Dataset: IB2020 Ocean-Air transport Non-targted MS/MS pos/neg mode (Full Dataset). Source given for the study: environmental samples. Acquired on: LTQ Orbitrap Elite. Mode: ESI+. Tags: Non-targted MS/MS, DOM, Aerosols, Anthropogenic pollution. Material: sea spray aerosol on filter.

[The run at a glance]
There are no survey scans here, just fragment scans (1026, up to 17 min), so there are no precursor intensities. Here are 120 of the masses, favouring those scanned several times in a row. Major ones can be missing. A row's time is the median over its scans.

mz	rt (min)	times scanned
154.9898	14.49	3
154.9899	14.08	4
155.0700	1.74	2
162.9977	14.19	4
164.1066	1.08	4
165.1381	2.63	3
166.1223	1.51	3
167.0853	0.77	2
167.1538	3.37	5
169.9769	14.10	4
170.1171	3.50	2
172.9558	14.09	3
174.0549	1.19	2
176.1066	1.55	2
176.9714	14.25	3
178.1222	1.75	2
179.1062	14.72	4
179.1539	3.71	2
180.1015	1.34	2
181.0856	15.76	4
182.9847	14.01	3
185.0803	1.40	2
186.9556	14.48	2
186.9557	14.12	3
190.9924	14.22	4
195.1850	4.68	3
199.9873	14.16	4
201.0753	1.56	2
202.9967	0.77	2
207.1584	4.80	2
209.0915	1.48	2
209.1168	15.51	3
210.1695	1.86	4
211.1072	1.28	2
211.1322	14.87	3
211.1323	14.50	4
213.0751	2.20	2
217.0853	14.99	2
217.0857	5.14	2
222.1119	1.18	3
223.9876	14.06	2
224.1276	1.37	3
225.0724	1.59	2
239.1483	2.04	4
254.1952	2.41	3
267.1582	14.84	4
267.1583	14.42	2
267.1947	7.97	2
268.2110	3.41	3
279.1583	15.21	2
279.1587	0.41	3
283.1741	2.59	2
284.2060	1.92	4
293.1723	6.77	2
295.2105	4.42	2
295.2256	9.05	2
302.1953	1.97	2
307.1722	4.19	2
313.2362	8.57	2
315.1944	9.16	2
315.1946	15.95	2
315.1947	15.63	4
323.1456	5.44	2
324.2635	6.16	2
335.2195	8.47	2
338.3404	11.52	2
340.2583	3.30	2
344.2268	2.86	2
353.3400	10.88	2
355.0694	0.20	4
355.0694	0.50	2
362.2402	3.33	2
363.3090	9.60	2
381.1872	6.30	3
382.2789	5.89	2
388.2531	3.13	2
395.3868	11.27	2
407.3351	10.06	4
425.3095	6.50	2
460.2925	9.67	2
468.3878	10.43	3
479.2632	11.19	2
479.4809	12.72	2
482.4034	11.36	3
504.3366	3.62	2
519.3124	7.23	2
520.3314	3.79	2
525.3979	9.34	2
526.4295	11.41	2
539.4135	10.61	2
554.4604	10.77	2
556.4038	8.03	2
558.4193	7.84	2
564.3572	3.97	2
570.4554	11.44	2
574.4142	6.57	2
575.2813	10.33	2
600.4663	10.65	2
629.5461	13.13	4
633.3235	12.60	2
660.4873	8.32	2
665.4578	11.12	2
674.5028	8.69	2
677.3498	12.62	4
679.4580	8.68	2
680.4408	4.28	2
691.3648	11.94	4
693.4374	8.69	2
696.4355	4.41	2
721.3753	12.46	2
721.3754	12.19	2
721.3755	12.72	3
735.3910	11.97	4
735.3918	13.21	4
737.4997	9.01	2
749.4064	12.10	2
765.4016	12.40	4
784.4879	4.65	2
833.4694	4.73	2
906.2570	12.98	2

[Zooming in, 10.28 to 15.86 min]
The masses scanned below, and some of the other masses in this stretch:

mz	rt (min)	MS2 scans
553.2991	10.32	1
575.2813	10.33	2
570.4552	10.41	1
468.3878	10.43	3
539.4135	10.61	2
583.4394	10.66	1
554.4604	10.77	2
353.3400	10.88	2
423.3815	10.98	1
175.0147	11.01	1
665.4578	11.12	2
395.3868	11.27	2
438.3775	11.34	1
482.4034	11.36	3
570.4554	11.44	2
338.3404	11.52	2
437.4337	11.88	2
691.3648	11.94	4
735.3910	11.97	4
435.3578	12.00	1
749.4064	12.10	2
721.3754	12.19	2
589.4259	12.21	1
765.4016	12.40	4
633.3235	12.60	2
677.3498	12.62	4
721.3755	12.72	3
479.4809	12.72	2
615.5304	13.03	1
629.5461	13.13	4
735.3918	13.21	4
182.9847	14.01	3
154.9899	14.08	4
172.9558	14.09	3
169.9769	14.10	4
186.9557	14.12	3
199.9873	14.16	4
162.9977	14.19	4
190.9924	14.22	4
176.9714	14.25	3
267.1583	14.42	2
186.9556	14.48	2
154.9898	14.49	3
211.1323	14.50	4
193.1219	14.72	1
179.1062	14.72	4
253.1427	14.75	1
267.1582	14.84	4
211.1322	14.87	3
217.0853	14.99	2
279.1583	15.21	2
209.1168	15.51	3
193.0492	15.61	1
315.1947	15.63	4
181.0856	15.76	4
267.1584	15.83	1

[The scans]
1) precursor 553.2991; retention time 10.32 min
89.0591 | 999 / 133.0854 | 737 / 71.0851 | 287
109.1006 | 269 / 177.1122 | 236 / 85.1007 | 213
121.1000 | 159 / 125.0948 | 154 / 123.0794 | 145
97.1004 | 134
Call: By mass alone: 133.0854 C6H13O3+, 123.0794 C8H11O+, 109.1006 C8H13+, 97.1004 C7H13+, 89.0591 C4H9O2+, 85.1007 C6H13+, 71.0851 C5H11+. Commonly read as 133.0854 (polyethylene glycol unit), 89.0591 (polyethylene glycol unit), though other structures fit.

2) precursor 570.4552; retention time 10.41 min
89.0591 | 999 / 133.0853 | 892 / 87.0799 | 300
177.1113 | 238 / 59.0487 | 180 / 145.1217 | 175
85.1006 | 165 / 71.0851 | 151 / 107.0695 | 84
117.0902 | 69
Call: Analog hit: Polidocanol | CCCCCCCCCCCCOCCOCCOCCOCCOCCOCCOCCOCCOCCO | [M+NH4]+ | delta -30.0106 | -CH2O. 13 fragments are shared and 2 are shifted. That gives C29H60O9 ([M+NH4]+). Treat the relationship as a lead only.
Fragment ions: 59.0487 C3H7O+; 71.0851 C5H11+; 85.1006 C6H13+; 87.0799 C5H11O+; 89.0591 C4H9O2+; 107.0695 C4H11O3+; 117.0902 C6H13O2+; 133.0853 C6H13O3+; 177.1113 C8H17O4+

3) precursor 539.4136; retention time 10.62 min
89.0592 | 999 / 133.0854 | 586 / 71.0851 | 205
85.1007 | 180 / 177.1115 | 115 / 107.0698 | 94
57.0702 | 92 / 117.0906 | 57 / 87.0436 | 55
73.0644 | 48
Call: [M+H]+ of C28H58O9; probably Octaethylene glycol monododecyl ether, CCCCCCCCCCCCOCCOCCOCCOCCOCCOCCOCCOCCO or a near isomer. Confidence 0.70.
Fragment ions: 57.0702 C4H9+; 71.0851 C5H11+; 73.0644 C4H9O+; 85.1007 C6H13+; 87.0436 C4H7O2+; 89.0592 C4H9O2+; 107.0698 C4H11O3+; 117.0906 C6H13O2+; 133.0854 C6H13O3+; 177.1115 C8H17O4+

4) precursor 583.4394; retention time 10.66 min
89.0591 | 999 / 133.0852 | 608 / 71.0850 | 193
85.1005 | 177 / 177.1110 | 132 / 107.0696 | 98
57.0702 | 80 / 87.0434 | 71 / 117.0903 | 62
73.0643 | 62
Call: [M+H]+ of C30H62O10; probably Polidocanol, CCCCCCCCCCCCOCCOCCOCCOCCOCCOCCOCCOCCOCCO or a near isomer. Confidence 0.85. Likely class: Organooxygen compounds.
Fragment ions: 57.0702 C4H9+; 71.0850 C5H11+; 73.0643 C4H9O+; 85.1005 C6H13+; 87.0434 C4H7O2+; 89.0591 C4H9O2+; 107.0696 C4H11O3+; 117.0903 C6H13O2+; 133.0852 C6H13O3+; 177.1110 C8H17O4+

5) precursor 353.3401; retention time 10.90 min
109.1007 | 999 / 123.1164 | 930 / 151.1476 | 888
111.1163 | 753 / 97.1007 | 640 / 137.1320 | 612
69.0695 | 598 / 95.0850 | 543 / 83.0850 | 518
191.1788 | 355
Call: Likely formula C23H44O2 ([M+H]+, ion C23H45O2+). Confidence 0.91.
Fragment ions: 69.0695 C5H9+; 83.0850 C6H11+; 95.0850 C7H11+; 97.1007 C7H13+; 109.1007 C8H13+; 111.1163 C8H15+; 123.1164 C9H15+; 137.1320 C10H17+; 151.1476 C11H19+; 191.1788 C14H23+

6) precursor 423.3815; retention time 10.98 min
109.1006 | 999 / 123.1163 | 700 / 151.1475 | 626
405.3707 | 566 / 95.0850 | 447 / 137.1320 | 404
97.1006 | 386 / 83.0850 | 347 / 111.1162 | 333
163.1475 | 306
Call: The ion is C27H51O3+. Confidence 0.93.
Fragment ions: 83.0850 C6H11+; 95.0850 C7H11+; 97.1006 C7H13+; 109.1006 C8H13+; 111.1162 C8H15+; 123.1163 C9H15+; 137.1320 C10H17+; 151.1475 C11H19+; 163.1475 C12H19+; 405.3707 C27H49O2+ loss of H2O

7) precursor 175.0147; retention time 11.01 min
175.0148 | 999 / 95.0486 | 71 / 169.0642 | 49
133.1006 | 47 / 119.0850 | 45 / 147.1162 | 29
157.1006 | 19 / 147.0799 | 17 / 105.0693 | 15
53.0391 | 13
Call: Ion formula probably C6H8O4P+. This spectrum alone may not be enough to confirm it.

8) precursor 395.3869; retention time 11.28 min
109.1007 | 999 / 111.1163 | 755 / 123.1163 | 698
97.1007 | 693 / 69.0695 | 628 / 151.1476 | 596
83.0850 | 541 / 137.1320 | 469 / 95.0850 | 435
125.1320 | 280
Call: Likely formula C26H50O2 ([M+H]+, ion C26H51O2+). Confidence 0.81.
Fragment ions: 69.0695 C5H9+; 83.0850 C6H11+; 95.0850 C7H11+; 97.1007 C7H13+; 109.1007 C8H13+; 111.1163 C8H15+; 123.1163 C9H15+; 125.1320 C9H17+; 137.1320 C10H17+; 151.1476 C11H19+

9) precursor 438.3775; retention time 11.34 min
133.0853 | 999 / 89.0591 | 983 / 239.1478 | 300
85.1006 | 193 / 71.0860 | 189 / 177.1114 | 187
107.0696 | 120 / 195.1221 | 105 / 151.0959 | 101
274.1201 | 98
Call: Likely formula C23H48O6 ([M+NH4]+, ion C23H52NO6+). Confidence 0.95. Likely class: Organooxygen compounds.
Fragment ions: 71.0860 C5H11+; 85.1006 C6H13+; 107.0696 C4H11O3+; 151.0959 C6H15O4+; 195.1221 C8H19O5+; 239.1478 C10H23O6+ loss of C13H29N

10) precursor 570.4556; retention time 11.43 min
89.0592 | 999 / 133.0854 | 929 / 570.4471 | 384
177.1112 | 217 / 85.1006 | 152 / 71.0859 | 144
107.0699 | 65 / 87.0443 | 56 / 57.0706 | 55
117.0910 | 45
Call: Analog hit: Polidocanol | CCCCCCCCCCCCOCCOCCOCCOCCOCCOCCOCCOCCOCCO | [M+NH4]+ | delta -30.0106 | -CH2O. (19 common, 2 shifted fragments) That gives C29H60O9 ([M+NH4]+). Treat the relationship as a lead only.
Fragment ions: 57.0706 C4H9+; 71.0859 C5H11+; 85.1006 C6H13+; 87.0443 C4H7O2+; 89.0592 C4H9O2+; 107.0699 C4H11O3+; 117.0910 C6H13O2+; 133.0854 C6H13O3+; 177.1112 C8H17O4+

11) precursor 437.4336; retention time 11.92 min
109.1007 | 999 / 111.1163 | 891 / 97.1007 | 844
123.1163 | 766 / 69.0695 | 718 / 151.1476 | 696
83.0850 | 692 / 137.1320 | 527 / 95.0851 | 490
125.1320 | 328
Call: The ion is C29H57O2+. Confidence 0.96.
Fragment ions: 69.0695 C5H9+; 83.0850 C6H11+; 95.0851 C7H11+; 97.1007 C7H13+; 109.1007 C8H13+; 111.1163 C8H15+; 123.1163 C9H15+; 125.1320 C9H17+; 137.1320 C10H17+; 151.1476 C11H19+

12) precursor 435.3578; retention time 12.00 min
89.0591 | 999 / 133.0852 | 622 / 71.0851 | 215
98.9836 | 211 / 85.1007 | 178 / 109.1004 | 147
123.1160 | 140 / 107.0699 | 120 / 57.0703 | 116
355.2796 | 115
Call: The ion is C24H52O4P+. A better scan would help confirm this.

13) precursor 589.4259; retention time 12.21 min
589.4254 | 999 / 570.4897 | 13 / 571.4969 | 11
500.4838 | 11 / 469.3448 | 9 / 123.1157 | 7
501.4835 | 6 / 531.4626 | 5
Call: Ion formula probably C30H62NaO9+. Another ion of the same compound would help confirm this.

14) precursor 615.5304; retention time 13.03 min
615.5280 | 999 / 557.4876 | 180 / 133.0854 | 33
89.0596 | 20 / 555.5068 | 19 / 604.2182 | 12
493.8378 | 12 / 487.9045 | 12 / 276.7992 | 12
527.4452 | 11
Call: Ion formula probably C38H72NaO4+. Confidence 0.67.
Fragment ions: 557.4876 C35H66NaO3+ loss of C3H6O; 615.5280 C38H72NaO4+ (precursor)

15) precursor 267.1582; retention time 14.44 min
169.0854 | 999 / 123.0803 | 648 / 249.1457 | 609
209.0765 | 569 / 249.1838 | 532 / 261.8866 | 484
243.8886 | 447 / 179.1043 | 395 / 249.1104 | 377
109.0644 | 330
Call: Likely formula C15H22O4 ([M+H]+, ion C15H23O4+). Confidence 0.71.
Fragment ions: 109.0644 C7H9O+ loss of C8H14O3; 123.0803 C8H11O+ loss of C7H12O3; 169.0854 C9H13O3+ loss of C6H10O

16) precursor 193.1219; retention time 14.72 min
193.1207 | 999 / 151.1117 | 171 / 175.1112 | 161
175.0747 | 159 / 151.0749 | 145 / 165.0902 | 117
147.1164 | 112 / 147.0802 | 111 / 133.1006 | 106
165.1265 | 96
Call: The ion is C12H17O2+. Confidence 0.99.
Fragment ions: 133.1006 C10H13+ loss of C2H4O2; 147.0802 C10H11O+ loss of C2H6O; 147.1164 C11H15+ loss of CH2O2; 151.0749 C9H11O2+ loss of C3H6; 151.1117 C10H15O+ loss of C2H2O; 165.0902 C10H13O2+ loss of C2H4; 165.1265 C11H17O+ loss of CO; 175.1112 C12H15O+ loss of H2O; 193.1207 C12H17O2+ (precursor)

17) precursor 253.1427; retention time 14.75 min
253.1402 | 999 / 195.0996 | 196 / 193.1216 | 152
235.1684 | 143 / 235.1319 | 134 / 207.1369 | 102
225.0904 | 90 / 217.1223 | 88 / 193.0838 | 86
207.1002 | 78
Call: Mass differences fit H2O to 235.1319, 2 H2O to 217.1223, CH2O2 to 207.1369, C2H4O2 to 193.1216.

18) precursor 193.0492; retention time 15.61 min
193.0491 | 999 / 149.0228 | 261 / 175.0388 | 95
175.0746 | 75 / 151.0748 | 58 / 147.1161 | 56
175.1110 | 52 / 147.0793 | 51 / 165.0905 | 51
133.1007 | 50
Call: The ion is C10H9O4+. Confidence 0.93.
Fragment ions: 149.0228 C8H5O3+ loss of C2H4O; 175.0388 C10H7O3+ loss of H2O; 193.0491 C10H9O4+ (precursor)

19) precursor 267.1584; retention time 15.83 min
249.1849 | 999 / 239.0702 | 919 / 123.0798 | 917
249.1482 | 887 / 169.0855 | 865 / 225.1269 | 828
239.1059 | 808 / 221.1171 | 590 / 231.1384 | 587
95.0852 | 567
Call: Likely formula C15H22O4 ([M+H]+, ion C15H23O4+). Confidence 0.72.
Fragment ions: 95.0852 C7H11+ loss of C8H12O4; 123.0798 C8H11O+ loss of C7H12O3; 169.0855 C9H13O3+ loss of C6H10O; 221.1171 C13H17O3+ loss of C2H6O; 249.1482 C15H21O3+ loss of H2O

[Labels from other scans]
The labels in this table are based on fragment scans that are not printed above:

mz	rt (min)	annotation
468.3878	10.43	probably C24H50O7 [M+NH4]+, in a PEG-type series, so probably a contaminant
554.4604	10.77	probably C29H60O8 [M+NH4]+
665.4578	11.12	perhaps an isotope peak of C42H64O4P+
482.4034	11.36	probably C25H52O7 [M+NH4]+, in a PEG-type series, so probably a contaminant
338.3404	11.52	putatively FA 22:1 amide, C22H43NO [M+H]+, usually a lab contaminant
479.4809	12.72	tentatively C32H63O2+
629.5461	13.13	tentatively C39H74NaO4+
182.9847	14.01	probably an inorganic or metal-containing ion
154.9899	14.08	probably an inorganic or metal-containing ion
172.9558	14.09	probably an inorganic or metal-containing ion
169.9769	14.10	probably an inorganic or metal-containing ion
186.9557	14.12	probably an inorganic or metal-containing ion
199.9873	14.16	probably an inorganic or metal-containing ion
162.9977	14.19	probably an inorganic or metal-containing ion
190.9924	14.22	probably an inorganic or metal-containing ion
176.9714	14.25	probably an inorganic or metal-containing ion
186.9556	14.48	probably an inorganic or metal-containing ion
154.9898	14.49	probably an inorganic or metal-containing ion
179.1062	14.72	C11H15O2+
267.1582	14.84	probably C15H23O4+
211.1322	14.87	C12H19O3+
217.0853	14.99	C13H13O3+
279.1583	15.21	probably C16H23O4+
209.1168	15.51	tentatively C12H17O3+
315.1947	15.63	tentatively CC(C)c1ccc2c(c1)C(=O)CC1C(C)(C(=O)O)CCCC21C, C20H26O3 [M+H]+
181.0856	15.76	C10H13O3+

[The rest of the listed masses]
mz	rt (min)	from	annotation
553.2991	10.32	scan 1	unassigned
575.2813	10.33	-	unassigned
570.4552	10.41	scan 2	probably C29H60O9 [M+NH4]+, in a PEG-type series, so probably a contaminant
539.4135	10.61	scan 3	likely Octaethylene glycol monododecyl ether or an isomer, C28H58O9 [M+H]+, usually a lab contaminant
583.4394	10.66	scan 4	likely Polidocanol or an isomer, C30H62O10 [M+H]+, usually a lab contaminant
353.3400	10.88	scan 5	probably C23H44O2 [M+H]+
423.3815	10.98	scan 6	C27H51O3+
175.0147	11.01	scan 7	tentatively C6H8O4P+
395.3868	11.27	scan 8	probably C26H50O2 [M+H]+
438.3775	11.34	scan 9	probably C23H48O6 [M+NH4]+, in a PEG-type series, so probably a contaminant
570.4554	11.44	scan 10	probably C29H60O9 [M+NH4]+, in a PEG-type series, so probably a contaminant
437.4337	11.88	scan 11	C29H57O2+
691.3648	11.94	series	likely a PEG-type polymer or detergent, in a series 44.026 Da apart in neutral mass
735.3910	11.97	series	likely a PEG-type polymer or detergent, in a series 44.026 Da apart in neutral mass
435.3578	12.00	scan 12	probably C24H52O4P+
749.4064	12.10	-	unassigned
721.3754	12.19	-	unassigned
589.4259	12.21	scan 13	tentatively C30H62NaO9+
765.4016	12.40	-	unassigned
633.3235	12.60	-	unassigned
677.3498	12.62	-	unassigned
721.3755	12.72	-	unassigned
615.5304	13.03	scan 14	tentatively C38H72NaO4+
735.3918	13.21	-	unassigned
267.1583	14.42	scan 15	probably C15H22O4 [M+H]+
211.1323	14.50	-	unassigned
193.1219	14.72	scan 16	C12H17O2+
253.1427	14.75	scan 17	unassigned
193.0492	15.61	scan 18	C10H9O4+
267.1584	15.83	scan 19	probably C15H22O4 [M+H]+